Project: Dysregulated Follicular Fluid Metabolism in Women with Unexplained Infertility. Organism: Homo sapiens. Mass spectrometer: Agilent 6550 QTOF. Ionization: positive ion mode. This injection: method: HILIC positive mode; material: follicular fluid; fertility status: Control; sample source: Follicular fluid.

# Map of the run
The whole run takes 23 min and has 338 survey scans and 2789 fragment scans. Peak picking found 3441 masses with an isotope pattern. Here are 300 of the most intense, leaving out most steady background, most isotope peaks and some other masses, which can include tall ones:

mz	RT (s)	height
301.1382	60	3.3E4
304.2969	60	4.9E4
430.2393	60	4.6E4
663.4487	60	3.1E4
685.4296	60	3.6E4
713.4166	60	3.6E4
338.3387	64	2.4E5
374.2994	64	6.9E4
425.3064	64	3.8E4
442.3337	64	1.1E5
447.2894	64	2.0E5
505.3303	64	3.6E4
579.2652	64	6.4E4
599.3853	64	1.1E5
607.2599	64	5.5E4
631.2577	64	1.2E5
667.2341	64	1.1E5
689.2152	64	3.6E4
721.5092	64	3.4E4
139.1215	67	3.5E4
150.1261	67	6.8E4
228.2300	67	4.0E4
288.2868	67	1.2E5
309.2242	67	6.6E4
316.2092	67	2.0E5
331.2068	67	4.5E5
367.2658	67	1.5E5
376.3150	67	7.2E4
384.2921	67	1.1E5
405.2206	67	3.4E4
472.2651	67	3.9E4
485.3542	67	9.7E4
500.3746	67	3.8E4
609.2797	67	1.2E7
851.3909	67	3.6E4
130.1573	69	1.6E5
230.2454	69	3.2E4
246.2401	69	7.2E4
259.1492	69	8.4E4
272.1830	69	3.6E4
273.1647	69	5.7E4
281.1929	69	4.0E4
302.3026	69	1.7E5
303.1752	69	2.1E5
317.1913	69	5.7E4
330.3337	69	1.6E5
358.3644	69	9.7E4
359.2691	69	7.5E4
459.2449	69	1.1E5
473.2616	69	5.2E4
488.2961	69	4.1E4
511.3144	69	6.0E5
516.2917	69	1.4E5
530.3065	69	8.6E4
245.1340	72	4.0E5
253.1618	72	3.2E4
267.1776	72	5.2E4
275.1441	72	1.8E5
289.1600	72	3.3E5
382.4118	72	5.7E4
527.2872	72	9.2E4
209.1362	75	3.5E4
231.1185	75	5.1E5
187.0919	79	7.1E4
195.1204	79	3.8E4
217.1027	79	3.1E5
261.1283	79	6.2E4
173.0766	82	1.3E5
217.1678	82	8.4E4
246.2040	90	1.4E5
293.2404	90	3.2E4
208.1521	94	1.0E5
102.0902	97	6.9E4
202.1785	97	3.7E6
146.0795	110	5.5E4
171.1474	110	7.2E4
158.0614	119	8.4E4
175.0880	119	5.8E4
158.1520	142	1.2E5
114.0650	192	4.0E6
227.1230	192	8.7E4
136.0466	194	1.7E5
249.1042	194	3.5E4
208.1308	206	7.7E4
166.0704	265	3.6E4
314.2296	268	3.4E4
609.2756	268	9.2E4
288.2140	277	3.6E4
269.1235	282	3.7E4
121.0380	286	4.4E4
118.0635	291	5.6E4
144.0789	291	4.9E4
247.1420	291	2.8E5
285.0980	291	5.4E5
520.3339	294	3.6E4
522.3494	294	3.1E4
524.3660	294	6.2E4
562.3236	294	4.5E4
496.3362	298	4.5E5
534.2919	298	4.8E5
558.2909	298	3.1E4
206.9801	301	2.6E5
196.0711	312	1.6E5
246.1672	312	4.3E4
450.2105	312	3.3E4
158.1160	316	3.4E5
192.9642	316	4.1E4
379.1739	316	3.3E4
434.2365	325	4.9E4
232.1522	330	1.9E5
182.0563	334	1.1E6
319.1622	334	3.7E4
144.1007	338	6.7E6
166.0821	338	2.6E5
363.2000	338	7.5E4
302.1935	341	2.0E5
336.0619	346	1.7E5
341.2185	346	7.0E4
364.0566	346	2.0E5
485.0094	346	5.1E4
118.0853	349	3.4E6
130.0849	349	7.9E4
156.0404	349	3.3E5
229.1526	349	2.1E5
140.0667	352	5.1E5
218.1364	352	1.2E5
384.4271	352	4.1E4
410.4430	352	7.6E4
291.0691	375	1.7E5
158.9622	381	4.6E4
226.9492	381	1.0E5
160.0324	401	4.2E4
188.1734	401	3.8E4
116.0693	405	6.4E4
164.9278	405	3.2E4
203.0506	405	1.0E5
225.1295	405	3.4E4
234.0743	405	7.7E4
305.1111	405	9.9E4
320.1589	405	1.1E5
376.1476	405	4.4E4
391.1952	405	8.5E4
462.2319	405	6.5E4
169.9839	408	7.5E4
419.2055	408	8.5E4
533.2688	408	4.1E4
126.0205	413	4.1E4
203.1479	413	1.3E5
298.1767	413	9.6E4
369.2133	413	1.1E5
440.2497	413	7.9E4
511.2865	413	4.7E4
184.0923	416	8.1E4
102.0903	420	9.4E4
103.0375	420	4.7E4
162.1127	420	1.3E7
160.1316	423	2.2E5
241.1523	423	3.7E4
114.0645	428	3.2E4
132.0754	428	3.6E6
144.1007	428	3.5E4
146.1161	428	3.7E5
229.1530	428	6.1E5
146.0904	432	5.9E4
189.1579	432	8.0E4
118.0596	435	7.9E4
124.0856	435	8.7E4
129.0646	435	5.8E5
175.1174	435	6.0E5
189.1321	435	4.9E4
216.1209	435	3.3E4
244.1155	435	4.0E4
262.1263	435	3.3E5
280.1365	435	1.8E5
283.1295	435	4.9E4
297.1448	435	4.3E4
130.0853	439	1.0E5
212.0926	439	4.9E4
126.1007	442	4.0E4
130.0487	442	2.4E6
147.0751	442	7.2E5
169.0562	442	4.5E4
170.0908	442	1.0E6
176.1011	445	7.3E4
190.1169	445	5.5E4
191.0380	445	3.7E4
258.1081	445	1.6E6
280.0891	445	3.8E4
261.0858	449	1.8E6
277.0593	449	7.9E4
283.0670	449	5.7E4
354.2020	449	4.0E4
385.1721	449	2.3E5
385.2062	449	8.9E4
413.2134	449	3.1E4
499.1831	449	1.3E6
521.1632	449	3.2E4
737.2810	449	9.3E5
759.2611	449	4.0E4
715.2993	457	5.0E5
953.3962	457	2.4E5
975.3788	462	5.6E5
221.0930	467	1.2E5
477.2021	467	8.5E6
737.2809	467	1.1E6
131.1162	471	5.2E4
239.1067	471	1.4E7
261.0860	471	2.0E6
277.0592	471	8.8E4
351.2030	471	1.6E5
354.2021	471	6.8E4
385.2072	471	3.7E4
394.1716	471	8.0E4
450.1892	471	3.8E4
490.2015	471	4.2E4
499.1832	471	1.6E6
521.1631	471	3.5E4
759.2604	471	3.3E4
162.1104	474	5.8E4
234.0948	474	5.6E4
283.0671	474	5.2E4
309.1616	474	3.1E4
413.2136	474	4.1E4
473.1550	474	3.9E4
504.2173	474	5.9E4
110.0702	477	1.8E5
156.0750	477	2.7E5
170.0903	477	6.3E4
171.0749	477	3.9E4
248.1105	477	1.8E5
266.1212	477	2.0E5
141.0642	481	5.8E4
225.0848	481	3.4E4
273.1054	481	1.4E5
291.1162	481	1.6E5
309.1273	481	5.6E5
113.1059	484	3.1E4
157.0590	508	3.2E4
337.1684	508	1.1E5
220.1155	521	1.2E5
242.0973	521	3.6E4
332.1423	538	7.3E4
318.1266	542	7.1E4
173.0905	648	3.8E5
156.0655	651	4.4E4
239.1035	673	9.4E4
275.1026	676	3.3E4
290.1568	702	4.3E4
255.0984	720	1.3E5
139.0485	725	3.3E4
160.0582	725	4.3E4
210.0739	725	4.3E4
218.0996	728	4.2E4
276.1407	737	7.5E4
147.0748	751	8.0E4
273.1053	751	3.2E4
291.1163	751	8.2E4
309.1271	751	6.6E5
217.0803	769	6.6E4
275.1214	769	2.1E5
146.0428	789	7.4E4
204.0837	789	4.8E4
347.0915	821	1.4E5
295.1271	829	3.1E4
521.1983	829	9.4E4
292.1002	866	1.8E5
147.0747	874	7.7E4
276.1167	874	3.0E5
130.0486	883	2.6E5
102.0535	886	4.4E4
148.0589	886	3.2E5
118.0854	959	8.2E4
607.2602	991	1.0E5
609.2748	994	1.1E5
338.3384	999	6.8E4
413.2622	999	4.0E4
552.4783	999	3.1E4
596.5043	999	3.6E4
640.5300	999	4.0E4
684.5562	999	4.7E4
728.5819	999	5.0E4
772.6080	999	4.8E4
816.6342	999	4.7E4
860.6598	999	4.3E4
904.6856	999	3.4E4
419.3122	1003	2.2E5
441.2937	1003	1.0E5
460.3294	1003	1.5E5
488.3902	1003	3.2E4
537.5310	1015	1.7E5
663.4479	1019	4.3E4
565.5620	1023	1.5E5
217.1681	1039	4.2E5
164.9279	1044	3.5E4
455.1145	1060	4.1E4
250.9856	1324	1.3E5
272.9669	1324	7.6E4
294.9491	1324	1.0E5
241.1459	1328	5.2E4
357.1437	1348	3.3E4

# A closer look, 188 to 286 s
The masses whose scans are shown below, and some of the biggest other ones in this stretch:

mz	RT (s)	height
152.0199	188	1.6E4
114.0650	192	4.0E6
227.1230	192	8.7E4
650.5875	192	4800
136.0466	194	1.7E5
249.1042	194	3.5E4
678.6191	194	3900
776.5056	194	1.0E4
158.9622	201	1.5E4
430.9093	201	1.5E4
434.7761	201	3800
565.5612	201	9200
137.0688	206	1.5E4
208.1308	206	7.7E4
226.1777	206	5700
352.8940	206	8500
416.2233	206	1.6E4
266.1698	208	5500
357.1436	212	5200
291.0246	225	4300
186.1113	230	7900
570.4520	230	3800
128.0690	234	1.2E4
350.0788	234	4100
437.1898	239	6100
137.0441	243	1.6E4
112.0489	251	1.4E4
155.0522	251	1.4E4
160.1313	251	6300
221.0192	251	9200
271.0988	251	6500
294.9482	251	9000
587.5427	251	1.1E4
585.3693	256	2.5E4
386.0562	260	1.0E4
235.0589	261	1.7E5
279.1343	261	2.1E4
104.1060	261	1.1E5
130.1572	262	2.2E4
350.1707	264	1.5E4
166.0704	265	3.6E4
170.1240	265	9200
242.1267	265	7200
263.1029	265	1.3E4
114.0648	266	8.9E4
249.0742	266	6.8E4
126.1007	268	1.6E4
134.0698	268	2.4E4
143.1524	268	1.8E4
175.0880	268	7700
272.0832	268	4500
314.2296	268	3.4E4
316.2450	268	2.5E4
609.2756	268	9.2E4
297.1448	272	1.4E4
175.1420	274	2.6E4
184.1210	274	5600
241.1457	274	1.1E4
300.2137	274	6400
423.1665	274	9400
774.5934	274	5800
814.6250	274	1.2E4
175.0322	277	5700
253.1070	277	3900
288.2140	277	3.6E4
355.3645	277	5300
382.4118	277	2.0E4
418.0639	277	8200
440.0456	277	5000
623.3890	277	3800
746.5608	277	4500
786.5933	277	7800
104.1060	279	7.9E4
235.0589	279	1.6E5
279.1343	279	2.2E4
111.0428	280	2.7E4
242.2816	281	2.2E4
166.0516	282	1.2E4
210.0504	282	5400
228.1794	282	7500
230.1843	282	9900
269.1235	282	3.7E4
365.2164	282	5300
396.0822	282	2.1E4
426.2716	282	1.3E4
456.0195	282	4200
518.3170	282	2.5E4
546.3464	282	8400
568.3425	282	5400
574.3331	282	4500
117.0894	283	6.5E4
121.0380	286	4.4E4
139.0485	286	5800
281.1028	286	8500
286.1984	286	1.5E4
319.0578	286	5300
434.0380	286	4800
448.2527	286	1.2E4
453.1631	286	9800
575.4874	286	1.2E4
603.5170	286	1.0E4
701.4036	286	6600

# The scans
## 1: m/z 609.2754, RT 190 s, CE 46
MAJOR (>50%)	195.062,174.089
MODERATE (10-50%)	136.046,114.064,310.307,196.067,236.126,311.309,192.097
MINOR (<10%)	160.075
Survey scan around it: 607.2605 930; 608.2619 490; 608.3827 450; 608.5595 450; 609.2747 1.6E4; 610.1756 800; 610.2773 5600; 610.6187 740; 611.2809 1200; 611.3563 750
Composition C33H41N2O9+; not identified further.

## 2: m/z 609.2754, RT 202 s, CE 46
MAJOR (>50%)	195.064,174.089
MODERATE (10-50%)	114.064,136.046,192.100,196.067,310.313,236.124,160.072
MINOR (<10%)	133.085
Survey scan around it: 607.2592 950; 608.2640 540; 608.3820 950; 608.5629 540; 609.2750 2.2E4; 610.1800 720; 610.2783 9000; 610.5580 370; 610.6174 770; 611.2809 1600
Tentative: Reserpine (C33H40N2O9, [M+H]+), COC(=O)C1C2CC3c4[nH]c5cc(OC)ccc5c4CCN3CC2CC(OC(=O)c2cc(OC)c(OC)c(OC)c2)C1OC, or a close isomer. Class: Alkaloids and derivatives > Yohimbine alkaloids.
Assigned peaks:
m/z 195.064 C10H11O4+
m/z 192.100 C11H14NO2+
m/z 174.089 C11H12NO+

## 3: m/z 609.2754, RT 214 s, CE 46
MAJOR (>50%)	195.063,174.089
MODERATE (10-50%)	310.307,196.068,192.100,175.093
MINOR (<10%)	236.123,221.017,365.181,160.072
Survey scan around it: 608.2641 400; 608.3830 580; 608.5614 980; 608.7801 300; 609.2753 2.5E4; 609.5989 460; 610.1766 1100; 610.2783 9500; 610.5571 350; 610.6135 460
C33H40N2O9, [M+H]+: Reserpine or an isomer (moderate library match). COC(=O)C1C2CC3c4[nH]c5cc(OC)ccc5c4CCN3CC2CC(OC(=O)c2cc(OC)c(OC)c(OC)c2)C1OC.
Assigned peaks:
m/z 365.181 C22H25N2O3+
m/z 195.063 C10H11O4+
m/z 192.100 C11H14NO2+
m/z 174.089 C11H12NO+

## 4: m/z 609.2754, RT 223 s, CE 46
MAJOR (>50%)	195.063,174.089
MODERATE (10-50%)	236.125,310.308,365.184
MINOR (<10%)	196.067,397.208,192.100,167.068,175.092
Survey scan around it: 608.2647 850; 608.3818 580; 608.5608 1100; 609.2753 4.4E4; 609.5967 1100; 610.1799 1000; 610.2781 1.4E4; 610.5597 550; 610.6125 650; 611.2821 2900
Formula C33H40N2O9, ion [M+H]+. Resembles Reserpine (COC(=O)C1C2CC3c4[nH]c5cc(OC)ccc5c4CCN3CC2CC(OC(=O)c2cc(OC)c(OC)c(OC)c2)C1OC) but not peak for peak; possibly an isomer. Class: Alkaloids and derivatives > Yohimbine alkaloids.
Assigned peaks:
m/z 397.208 C23H29N2O4+
m/z 365.184 C22H25N2O3+
m/z 236.125 C13H18NO3+
m/z 195.063 C10H11O4+
m/z 192.100 C11H14NO2+
m/z 174.089 C11H12NO+
m/z 167.068 C9H11O3+

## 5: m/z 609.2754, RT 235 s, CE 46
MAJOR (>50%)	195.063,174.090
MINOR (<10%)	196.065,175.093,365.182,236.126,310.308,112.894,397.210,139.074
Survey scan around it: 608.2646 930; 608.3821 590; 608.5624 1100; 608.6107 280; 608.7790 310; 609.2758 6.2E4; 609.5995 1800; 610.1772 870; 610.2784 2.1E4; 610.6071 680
C33H40N2O9, [M+H]+: Reserpine or an isomer (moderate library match). COC(=O)C1C2CC3c4[nH]c5cc(OC)ccc5c4CCN3CC2CC(OC(=O)c2cc(OC)c(OC)c(OC)c2)C1OC.
Assigned peaks:
m/z 397.210 C23H29N2O4+
m/z 365.182 C22H25N2O3+
m/z 236.126 C13H18NO3+
m/z 195.063 C10H11O4+
m/z 174.090 C11H12NO+

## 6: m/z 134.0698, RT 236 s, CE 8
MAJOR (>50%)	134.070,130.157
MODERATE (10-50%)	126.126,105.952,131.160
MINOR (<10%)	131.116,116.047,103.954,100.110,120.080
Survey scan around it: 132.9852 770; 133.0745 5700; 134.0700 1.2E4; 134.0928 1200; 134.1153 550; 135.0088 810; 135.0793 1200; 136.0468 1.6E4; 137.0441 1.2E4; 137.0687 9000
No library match. No confident formula.

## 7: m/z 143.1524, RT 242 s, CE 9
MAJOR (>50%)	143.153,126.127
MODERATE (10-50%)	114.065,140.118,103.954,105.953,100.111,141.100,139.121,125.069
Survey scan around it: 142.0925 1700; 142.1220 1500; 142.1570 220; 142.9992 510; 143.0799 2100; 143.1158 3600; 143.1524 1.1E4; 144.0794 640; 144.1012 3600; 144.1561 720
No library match. No confident formula. Mass differences fit NH3 to 126.127. Fragments with one fitting formula: 126.127 C8H16N+, 100.111 C6H14N+.

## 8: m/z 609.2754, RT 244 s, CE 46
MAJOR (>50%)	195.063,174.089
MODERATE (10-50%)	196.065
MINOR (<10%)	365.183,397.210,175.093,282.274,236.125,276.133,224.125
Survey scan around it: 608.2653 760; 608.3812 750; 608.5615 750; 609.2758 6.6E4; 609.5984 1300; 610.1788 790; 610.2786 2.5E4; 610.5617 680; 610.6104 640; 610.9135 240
Level 3: C33H40N2O9 | [M+H]+ | Reserpine or isomer | COC(=O)C1C2CC3c4[nH]c5cc(OC)ccc5c4CCN3CC2CC(OC(=O)c2cc(OC)c(OC)c(OC)c2)C1OC.
Assigned peaks:
m/z 397.210 C23H29N2O4+
m/z 365.183 C22H25N2O3+
m/z 224.125 C12H18NO3+
m/z 195.063 C10H11O4+
m/z 174.089 C11H12NO+

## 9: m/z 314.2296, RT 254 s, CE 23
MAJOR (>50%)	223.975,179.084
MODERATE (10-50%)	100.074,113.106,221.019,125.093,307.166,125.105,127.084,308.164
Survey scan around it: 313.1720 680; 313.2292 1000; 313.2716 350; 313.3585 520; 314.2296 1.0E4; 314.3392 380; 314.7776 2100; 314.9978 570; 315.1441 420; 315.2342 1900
Composition C17H32NO4+; not identified further. A better scan would help confirm this. Some main peaks are unassigned, so the spectrum may be mixed.

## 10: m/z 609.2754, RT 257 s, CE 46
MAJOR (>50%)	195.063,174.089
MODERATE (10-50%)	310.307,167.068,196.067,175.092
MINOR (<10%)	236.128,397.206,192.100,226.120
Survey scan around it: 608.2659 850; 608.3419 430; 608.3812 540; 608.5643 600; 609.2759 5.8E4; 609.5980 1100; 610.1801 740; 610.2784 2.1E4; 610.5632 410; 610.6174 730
C33H40N2O9, [M+H]+: Reserpine or an isomer (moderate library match). COC(=O)C1C2CC3c4[nH]c5cc(OC)ccc5c4CCN3CC2CC(OC(=O)c2cc(OC)c(OC)c(OC)c2)C1OC.
Assigned peaks:
m/z 195.063 C10H11O4+
m/z 192.100 C11H14NO2+
m/z 174.089 C11H12NO+
m/z 167.068 C9H11O3+

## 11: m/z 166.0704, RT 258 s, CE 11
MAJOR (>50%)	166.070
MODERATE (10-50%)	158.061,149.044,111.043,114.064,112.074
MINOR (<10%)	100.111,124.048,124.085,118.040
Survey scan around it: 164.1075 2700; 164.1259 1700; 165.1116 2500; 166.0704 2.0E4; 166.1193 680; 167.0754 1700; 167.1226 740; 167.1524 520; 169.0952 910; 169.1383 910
Best ion formula, uncertain: C6H8N5O+. A better scan would help confirm this.

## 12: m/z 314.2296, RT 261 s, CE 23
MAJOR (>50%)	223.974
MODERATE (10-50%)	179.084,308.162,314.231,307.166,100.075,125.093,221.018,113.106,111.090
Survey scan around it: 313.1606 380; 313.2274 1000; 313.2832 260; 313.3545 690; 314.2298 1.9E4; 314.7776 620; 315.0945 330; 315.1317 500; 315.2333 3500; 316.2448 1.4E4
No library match. No confident formula. Fragments with one fitting formula: 113.106 C6H13N2+.

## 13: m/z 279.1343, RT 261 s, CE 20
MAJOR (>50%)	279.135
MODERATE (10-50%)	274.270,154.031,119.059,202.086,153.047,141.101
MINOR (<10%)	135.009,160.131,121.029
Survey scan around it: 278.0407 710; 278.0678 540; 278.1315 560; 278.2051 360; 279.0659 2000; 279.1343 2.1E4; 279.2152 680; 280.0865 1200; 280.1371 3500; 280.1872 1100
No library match. No confident formula. Fragments with one fitting formula: 119.059 C7H7N2+.

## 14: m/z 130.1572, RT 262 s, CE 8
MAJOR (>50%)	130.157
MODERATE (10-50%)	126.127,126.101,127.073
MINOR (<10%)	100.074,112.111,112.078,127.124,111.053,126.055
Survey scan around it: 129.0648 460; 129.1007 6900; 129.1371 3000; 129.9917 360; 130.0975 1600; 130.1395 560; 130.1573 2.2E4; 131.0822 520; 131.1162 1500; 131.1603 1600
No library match. No confident formula.

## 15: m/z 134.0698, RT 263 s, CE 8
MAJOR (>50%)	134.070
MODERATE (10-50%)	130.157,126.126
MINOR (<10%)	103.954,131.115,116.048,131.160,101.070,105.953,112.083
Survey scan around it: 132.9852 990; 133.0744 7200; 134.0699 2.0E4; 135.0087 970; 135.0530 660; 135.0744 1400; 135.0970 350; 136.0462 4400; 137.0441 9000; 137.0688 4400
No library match. No confident formula.

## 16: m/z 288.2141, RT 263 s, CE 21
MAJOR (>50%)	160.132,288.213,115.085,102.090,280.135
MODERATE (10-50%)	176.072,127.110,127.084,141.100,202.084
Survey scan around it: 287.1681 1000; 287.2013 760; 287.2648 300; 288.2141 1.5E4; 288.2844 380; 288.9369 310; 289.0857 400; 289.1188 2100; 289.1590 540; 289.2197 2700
Best ion formula, uncertain: C15H30NO4+. Some main peaks are unassigned, so the spectrum may be mixed.

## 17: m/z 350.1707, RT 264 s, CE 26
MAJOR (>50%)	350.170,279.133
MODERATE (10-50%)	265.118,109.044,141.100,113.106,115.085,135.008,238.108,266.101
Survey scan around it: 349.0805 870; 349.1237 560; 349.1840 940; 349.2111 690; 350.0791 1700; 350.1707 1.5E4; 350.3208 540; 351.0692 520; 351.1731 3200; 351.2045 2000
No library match. No confident formula. Fragments with one fitting formula: 115.085 C5H11N2O+, 113.106 C6H13N2+.

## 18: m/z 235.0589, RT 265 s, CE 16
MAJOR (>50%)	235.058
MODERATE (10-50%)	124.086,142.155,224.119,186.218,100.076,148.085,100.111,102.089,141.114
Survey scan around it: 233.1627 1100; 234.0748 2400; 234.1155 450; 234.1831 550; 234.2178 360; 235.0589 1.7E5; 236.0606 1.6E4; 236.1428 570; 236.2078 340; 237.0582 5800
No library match. No confident formula. Fragments with one fitting formula: 124.086 C6H10N3+, 100.076 C5H10NO+.

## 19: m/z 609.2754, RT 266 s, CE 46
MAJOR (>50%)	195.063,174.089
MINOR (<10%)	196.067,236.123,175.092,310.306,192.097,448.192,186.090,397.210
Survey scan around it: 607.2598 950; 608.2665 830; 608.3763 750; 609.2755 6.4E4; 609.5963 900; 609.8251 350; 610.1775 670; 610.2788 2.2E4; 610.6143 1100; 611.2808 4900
C33H40N2O9, [M+H]+: Reserpine or an isomer (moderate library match). COC(=O)C1C2CC3c4[nH]c5cc(OC)ccc5c4CCN3CC2CC(OC(=O)c2cc(OC)c(OC)c(OC)c2)C1OC.
Assigned peaks:
m/z 448.192 C23H30NO8+
m/z 397.210 C23H29N2O4+
m/z 195.063 C10H11O4+
m/z 186.090 C12H12NO+
m/z 174.089 C11H12NO+

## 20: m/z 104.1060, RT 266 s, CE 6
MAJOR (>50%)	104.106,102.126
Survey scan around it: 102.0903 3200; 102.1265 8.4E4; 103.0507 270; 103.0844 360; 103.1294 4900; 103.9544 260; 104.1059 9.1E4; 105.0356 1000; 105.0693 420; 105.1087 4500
Best ion formula, uncertain: C5H14NO+. Possibly formed in the source.

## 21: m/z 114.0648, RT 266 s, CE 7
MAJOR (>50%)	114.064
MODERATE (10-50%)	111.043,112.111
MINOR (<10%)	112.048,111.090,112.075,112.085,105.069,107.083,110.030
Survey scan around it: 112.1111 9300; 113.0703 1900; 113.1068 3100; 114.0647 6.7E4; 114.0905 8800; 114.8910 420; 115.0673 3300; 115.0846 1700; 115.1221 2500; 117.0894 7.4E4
Best ion formula, uncertain: C4H8N3O+. Possibly formed in the source.

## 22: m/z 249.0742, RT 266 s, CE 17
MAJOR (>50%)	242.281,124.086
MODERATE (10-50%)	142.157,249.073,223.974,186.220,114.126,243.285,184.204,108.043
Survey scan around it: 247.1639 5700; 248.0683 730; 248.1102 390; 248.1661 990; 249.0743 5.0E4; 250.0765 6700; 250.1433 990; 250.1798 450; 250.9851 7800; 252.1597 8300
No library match. No confident formula.

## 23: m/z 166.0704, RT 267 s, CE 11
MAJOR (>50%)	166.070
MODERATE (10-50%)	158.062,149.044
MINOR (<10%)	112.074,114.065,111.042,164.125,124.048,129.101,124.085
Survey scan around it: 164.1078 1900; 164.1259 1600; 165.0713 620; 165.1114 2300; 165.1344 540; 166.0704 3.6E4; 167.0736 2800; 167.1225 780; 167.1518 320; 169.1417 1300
Best ion formula, uncertain: C6H8N5O+. A better scan would help confirm this.

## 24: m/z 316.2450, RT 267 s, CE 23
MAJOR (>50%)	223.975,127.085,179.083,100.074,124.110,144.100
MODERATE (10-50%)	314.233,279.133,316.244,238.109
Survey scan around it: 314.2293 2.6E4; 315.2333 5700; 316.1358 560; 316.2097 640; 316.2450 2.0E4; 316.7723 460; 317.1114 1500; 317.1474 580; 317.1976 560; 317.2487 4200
Best ion formula, uncertain: C17H34NO4+. A better scan would help confirm this. Some main peaks are unassigned, so the spectrum may be mixed.

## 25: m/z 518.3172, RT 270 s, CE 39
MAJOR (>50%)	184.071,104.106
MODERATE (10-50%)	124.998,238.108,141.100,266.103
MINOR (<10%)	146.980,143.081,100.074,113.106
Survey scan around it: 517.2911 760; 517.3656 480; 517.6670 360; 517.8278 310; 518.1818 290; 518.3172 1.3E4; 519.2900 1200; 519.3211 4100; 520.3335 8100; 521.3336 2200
Best ion formula, uncertain: C24H50NNaO7P+. (p = 0.63). Class: Glycerophospholipids.
Assigned peaks:
m/z 146.980 C2H5NaO4P+
m/z 104.106 C5H14NO+
m/z 100.074 C5H10NO+

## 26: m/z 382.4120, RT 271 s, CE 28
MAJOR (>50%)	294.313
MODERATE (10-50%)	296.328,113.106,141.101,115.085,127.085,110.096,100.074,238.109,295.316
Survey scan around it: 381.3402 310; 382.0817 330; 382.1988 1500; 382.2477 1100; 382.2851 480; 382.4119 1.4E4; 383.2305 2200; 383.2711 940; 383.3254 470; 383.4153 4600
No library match. No confident formula. Fragments with one fitting formula: 115.085 C5H11N2O+, 113.106 C6H13N2+, 110.096 C7H12N+.

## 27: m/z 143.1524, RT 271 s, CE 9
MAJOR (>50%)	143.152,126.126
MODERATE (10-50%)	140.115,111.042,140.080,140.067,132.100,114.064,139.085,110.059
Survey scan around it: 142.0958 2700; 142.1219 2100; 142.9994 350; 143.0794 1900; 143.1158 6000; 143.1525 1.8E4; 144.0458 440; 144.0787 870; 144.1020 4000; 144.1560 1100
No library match. No confident formula. Mass differences fit NH3 to 126.126. Fragments with one fitting formula: 126.126 C8H16N+.

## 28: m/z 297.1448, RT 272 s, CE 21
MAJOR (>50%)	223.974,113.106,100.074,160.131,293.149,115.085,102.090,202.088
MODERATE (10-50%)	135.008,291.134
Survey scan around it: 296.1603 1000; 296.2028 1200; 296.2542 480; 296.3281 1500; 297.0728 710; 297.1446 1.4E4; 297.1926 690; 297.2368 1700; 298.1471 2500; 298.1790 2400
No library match. No confident formula. Fragments with one fitting formula: 115.085 C5H11N2O+, 113.106 C6H13N2+.

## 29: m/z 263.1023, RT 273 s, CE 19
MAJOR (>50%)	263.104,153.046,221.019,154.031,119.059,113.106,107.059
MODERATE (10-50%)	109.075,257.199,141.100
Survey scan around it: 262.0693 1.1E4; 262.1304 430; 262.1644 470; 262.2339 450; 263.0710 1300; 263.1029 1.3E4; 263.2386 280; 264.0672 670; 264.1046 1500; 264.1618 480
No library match. No confident formula. Fragments with one fitting formula: 119.059 C7H7N2+, 109.075 C6H9N2+, 107.059 C6H7N2+.

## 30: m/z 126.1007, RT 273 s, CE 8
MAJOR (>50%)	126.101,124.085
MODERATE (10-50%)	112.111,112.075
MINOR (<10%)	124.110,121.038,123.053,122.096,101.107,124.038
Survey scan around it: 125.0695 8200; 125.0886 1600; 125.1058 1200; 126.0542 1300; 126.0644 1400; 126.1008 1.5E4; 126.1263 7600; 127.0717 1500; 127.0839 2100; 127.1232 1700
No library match. No confident formula. Fragments with one fitting formula: 124.085 C6H10N3+.

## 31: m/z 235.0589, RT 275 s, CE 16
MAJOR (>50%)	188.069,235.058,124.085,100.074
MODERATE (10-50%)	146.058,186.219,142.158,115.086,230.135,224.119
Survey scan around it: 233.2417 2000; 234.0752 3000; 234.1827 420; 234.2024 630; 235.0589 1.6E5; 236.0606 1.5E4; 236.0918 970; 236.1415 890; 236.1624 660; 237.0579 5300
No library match. No confident formula. Fragments with one fitting formula: 115.086 C5H11N2O+.

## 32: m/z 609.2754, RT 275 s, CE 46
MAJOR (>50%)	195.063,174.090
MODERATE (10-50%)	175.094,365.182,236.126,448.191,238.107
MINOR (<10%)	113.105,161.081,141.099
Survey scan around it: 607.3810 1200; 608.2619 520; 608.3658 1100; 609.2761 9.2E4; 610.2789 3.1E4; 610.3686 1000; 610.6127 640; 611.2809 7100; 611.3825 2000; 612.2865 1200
Level 3: C33H40N2O9 | [M+H]+ | Reserpine or isomer | COC(=O)C1C2CC3c4[nH]c5cc(OC)ccc5c4CCN3CC2CC(OC(=O)c2cc(OC)c(OC)c(OC)c2)C1OC.
Assigned peaks:
m/z 448.191 C23H30NO8+
m/z 365.182 C22H25N2O3+
m/z 236.126 C13H18NO3+
m/z 195.063 C10H11O4+
m/z 174.090 C11H12NO+

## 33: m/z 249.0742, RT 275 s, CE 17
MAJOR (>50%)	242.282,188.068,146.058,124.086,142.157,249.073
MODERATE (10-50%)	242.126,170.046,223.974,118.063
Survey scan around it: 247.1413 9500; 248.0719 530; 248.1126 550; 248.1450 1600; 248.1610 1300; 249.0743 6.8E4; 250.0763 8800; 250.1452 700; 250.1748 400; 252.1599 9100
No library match. No confident formula.

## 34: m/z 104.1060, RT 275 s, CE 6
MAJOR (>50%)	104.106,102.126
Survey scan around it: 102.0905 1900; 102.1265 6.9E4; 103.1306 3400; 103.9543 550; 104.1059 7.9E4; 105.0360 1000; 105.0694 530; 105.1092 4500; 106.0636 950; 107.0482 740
Best ion formula, uncertain: C5H14NO+. Possibly formed in the source.

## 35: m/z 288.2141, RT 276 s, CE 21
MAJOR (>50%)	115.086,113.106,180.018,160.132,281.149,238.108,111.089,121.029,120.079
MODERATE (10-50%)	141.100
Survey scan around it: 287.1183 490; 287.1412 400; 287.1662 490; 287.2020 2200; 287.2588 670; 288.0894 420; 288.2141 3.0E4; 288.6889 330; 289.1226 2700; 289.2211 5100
Best ion formula, uncertain: C15H30NO4+. A better scan would help confirm this. Some main peaks are unassigned, so the spectrum may be mixed.

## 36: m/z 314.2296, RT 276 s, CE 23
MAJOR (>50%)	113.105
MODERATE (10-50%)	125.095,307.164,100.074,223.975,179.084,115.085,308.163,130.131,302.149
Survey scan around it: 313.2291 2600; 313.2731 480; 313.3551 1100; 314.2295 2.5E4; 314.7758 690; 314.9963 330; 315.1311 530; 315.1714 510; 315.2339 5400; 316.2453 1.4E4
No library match. No confident formula.

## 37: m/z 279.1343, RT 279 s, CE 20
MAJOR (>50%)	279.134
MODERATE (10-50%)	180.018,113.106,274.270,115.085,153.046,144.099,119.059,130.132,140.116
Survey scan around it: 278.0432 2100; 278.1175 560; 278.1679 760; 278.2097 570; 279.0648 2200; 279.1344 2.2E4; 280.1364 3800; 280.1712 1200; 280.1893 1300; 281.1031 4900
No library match. No confident formula. Fragments with one fitting formula: 140.116 C7H14N3+, 119.059 C7H7N2+, 115.085 C5H11N2O+, 113.106 C6H13N2+.

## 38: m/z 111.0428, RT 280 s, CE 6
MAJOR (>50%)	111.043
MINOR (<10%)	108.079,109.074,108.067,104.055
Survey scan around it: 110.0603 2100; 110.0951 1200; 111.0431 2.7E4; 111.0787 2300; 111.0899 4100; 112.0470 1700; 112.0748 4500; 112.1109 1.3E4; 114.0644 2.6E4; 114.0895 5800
Best ion formula, uncertain: C6H7O2+. Possibly formed in the source.

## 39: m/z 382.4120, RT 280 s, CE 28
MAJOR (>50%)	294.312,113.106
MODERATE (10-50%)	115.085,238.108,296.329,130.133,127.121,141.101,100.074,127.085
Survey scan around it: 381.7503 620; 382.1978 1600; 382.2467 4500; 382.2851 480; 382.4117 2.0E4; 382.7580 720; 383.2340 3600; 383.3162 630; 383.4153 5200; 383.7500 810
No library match. No confident formula. Fragments with one fitting formula: 130.133 C6H16N3+, 127.121 C7H15N2+, 115.085 C5H11N2O+, 113.106 C6H13N2+.

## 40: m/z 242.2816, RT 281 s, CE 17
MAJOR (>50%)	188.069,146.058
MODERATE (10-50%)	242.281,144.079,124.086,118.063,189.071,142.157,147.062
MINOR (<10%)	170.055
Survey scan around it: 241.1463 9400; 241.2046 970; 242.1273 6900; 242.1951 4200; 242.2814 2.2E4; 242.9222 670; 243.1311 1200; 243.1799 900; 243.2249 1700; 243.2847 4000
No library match. No confident formula. Fragments with one fitting formula: 142.157 C9H20N+.

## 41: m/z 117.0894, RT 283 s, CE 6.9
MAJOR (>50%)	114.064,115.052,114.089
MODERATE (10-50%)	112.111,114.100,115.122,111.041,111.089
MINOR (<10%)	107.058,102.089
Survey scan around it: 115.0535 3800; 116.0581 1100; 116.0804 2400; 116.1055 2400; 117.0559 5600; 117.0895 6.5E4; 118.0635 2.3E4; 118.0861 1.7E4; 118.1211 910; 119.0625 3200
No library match. No confident formula.

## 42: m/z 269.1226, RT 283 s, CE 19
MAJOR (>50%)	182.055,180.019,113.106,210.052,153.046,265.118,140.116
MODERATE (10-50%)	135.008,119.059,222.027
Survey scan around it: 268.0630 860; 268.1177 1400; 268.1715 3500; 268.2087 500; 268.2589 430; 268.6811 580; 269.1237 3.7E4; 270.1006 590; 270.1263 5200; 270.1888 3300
Best ion formula, uncertain: C14H18N2NaO2+. Another ion of the same compound would help confirm this.

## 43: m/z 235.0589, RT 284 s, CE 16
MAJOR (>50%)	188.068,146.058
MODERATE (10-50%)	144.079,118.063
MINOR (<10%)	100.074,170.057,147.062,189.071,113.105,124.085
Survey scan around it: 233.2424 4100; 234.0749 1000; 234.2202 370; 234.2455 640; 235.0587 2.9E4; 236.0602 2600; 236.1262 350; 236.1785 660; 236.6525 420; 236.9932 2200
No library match. No confident formula.

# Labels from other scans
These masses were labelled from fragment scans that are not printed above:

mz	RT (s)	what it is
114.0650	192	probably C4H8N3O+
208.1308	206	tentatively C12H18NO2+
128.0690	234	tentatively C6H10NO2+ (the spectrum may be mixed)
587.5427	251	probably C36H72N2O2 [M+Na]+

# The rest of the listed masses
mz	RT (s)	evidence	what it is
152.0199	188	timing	probably [M+K]+ of the molecule that gives 114.0650 (C4H7N3O)
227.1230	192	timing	probably [2M+H]+ of the molecule that gives 114.0650 (C4H7N3O)
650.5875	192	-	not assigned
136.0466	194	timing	probably [M+Na]+ of the molecule that gives 114.0650 (C4H7N3O)
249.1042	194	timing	probably [2M+Na]+ of the molecule that gives 114.0650 (C4H7N3O)
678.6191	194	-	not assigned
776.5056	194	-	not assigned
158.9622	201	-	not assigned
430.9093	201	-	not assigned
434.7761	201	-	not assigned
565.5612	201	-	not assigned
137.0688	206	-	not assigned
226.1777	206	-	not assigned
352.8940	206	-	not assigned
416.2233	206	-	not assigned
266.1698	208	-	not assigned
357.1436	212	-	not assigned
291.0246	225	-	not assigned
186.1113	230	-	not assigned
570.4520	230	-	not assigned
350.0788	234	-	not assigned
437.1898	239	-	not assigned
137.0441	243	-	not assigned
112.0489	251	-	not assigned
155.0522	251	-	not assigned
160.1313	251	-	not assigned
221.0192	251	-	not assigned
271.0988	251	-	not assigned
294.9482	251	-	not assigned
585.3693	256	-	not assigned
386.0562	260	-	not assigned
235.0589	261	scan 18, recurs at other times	not assigned (perhaps background, or a peak's tail)
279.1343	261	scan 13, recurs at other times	not assigned (perhaps background, or a peak's tail)
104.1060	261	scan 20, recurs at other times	tentatively C5H14NO+ (perhaps background, or a peak's tail)
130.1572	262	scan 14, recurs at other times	not assigned (perhaps background, or a peak's tail)
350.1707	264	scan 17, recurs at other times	not assigned (perhaps background, or a peak's tail)
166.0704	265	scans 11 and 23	tentatively C6H8N5O+
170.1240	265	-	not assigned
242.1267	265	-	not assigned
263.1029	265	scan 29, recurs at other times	not assigned (perhaps background, or a peak's tail)
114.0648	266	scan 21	tentatively C4H8N3O+
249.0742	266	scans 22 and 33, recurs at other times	not assigned (perhaps background, or a peak's tail)
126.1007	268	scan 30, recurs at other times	not assigned (perhaps background, or a peak's tail)
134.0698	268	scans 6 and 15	not assigned
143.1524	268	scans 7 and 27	not assigned
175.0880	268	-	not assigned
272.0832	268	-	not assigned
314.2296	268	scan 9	probably C17H32NO4+ (the spectrum may be mixed)
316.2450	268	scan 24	tentatively C17H34NO4+ (the spectrum may be mixed)
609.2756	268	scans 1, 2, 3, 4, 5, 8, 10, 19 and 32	tentatively Reserpine or an isomer, C33H40N2O9 [M+H]+, often an added standard
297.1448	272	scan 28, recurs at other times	not assigned (perhaps background, or a peak's tail)
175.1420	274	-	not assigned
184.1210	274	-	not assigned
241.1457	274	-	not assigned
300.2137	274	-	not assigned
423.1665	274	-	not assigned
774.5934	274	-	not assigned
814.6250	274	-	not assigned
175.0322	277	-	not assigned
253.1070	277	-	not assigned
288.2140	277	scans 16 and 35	tentatively C15H30NO4+ (the spectrum may be mixed)
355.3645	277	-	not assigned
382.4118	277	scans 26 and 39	not assigned
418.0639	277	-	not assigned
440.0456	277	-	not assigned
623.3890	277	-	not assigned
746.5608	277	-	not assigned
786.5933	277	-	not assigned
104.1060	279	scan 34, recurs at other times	tentatively C5H14NO+ (perhaps background, or a peak's tail)
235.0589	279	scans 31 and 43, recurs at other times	not assigned (perhaps background, or a peak's tail)
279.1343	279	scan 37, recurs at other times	not assigned (perhaps background, or a peak's tail)
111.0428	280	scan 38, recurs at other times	tentatively C6H7O2+ (perhaps background, or a peak's tail)
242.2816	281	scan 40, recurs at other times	not assigned (perhaps background, or a peak's tail)
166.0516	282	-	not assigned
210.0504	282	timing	probably an in-source fragment of the molecule that gives 269.1235 (tentatively C14H18N2NaO2+)
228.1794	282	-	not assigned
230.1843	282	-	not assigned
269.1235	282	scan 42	tentatively C14H18N2NaO2+
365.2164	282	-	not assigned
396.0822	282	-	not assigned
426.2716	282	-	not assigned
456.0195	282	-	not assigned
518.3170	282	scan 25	tentatively C24H50NNaO7P+
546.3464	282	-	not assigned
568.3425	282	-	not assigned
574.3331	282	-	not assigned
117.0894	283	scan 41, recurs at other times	not assigned (perhaps background, or a peak's tail)
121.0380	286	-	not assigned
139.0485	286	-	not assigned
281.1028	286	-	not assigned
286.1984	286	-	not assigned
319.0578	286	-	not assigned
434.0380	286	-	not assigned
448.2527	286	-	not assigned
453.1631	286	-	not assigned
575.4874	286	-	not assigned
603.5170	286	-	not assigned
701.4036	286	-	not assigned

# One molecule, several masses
- At 192 s, 5 masses probably come from one molecule, C4H7N3O: 114.0650 [M+H]+, 136.0466 [M+Na]+, 152.0199 [M+K]+, 227.1230 [2M+H]+ and 249.1042 [2M+Na]+.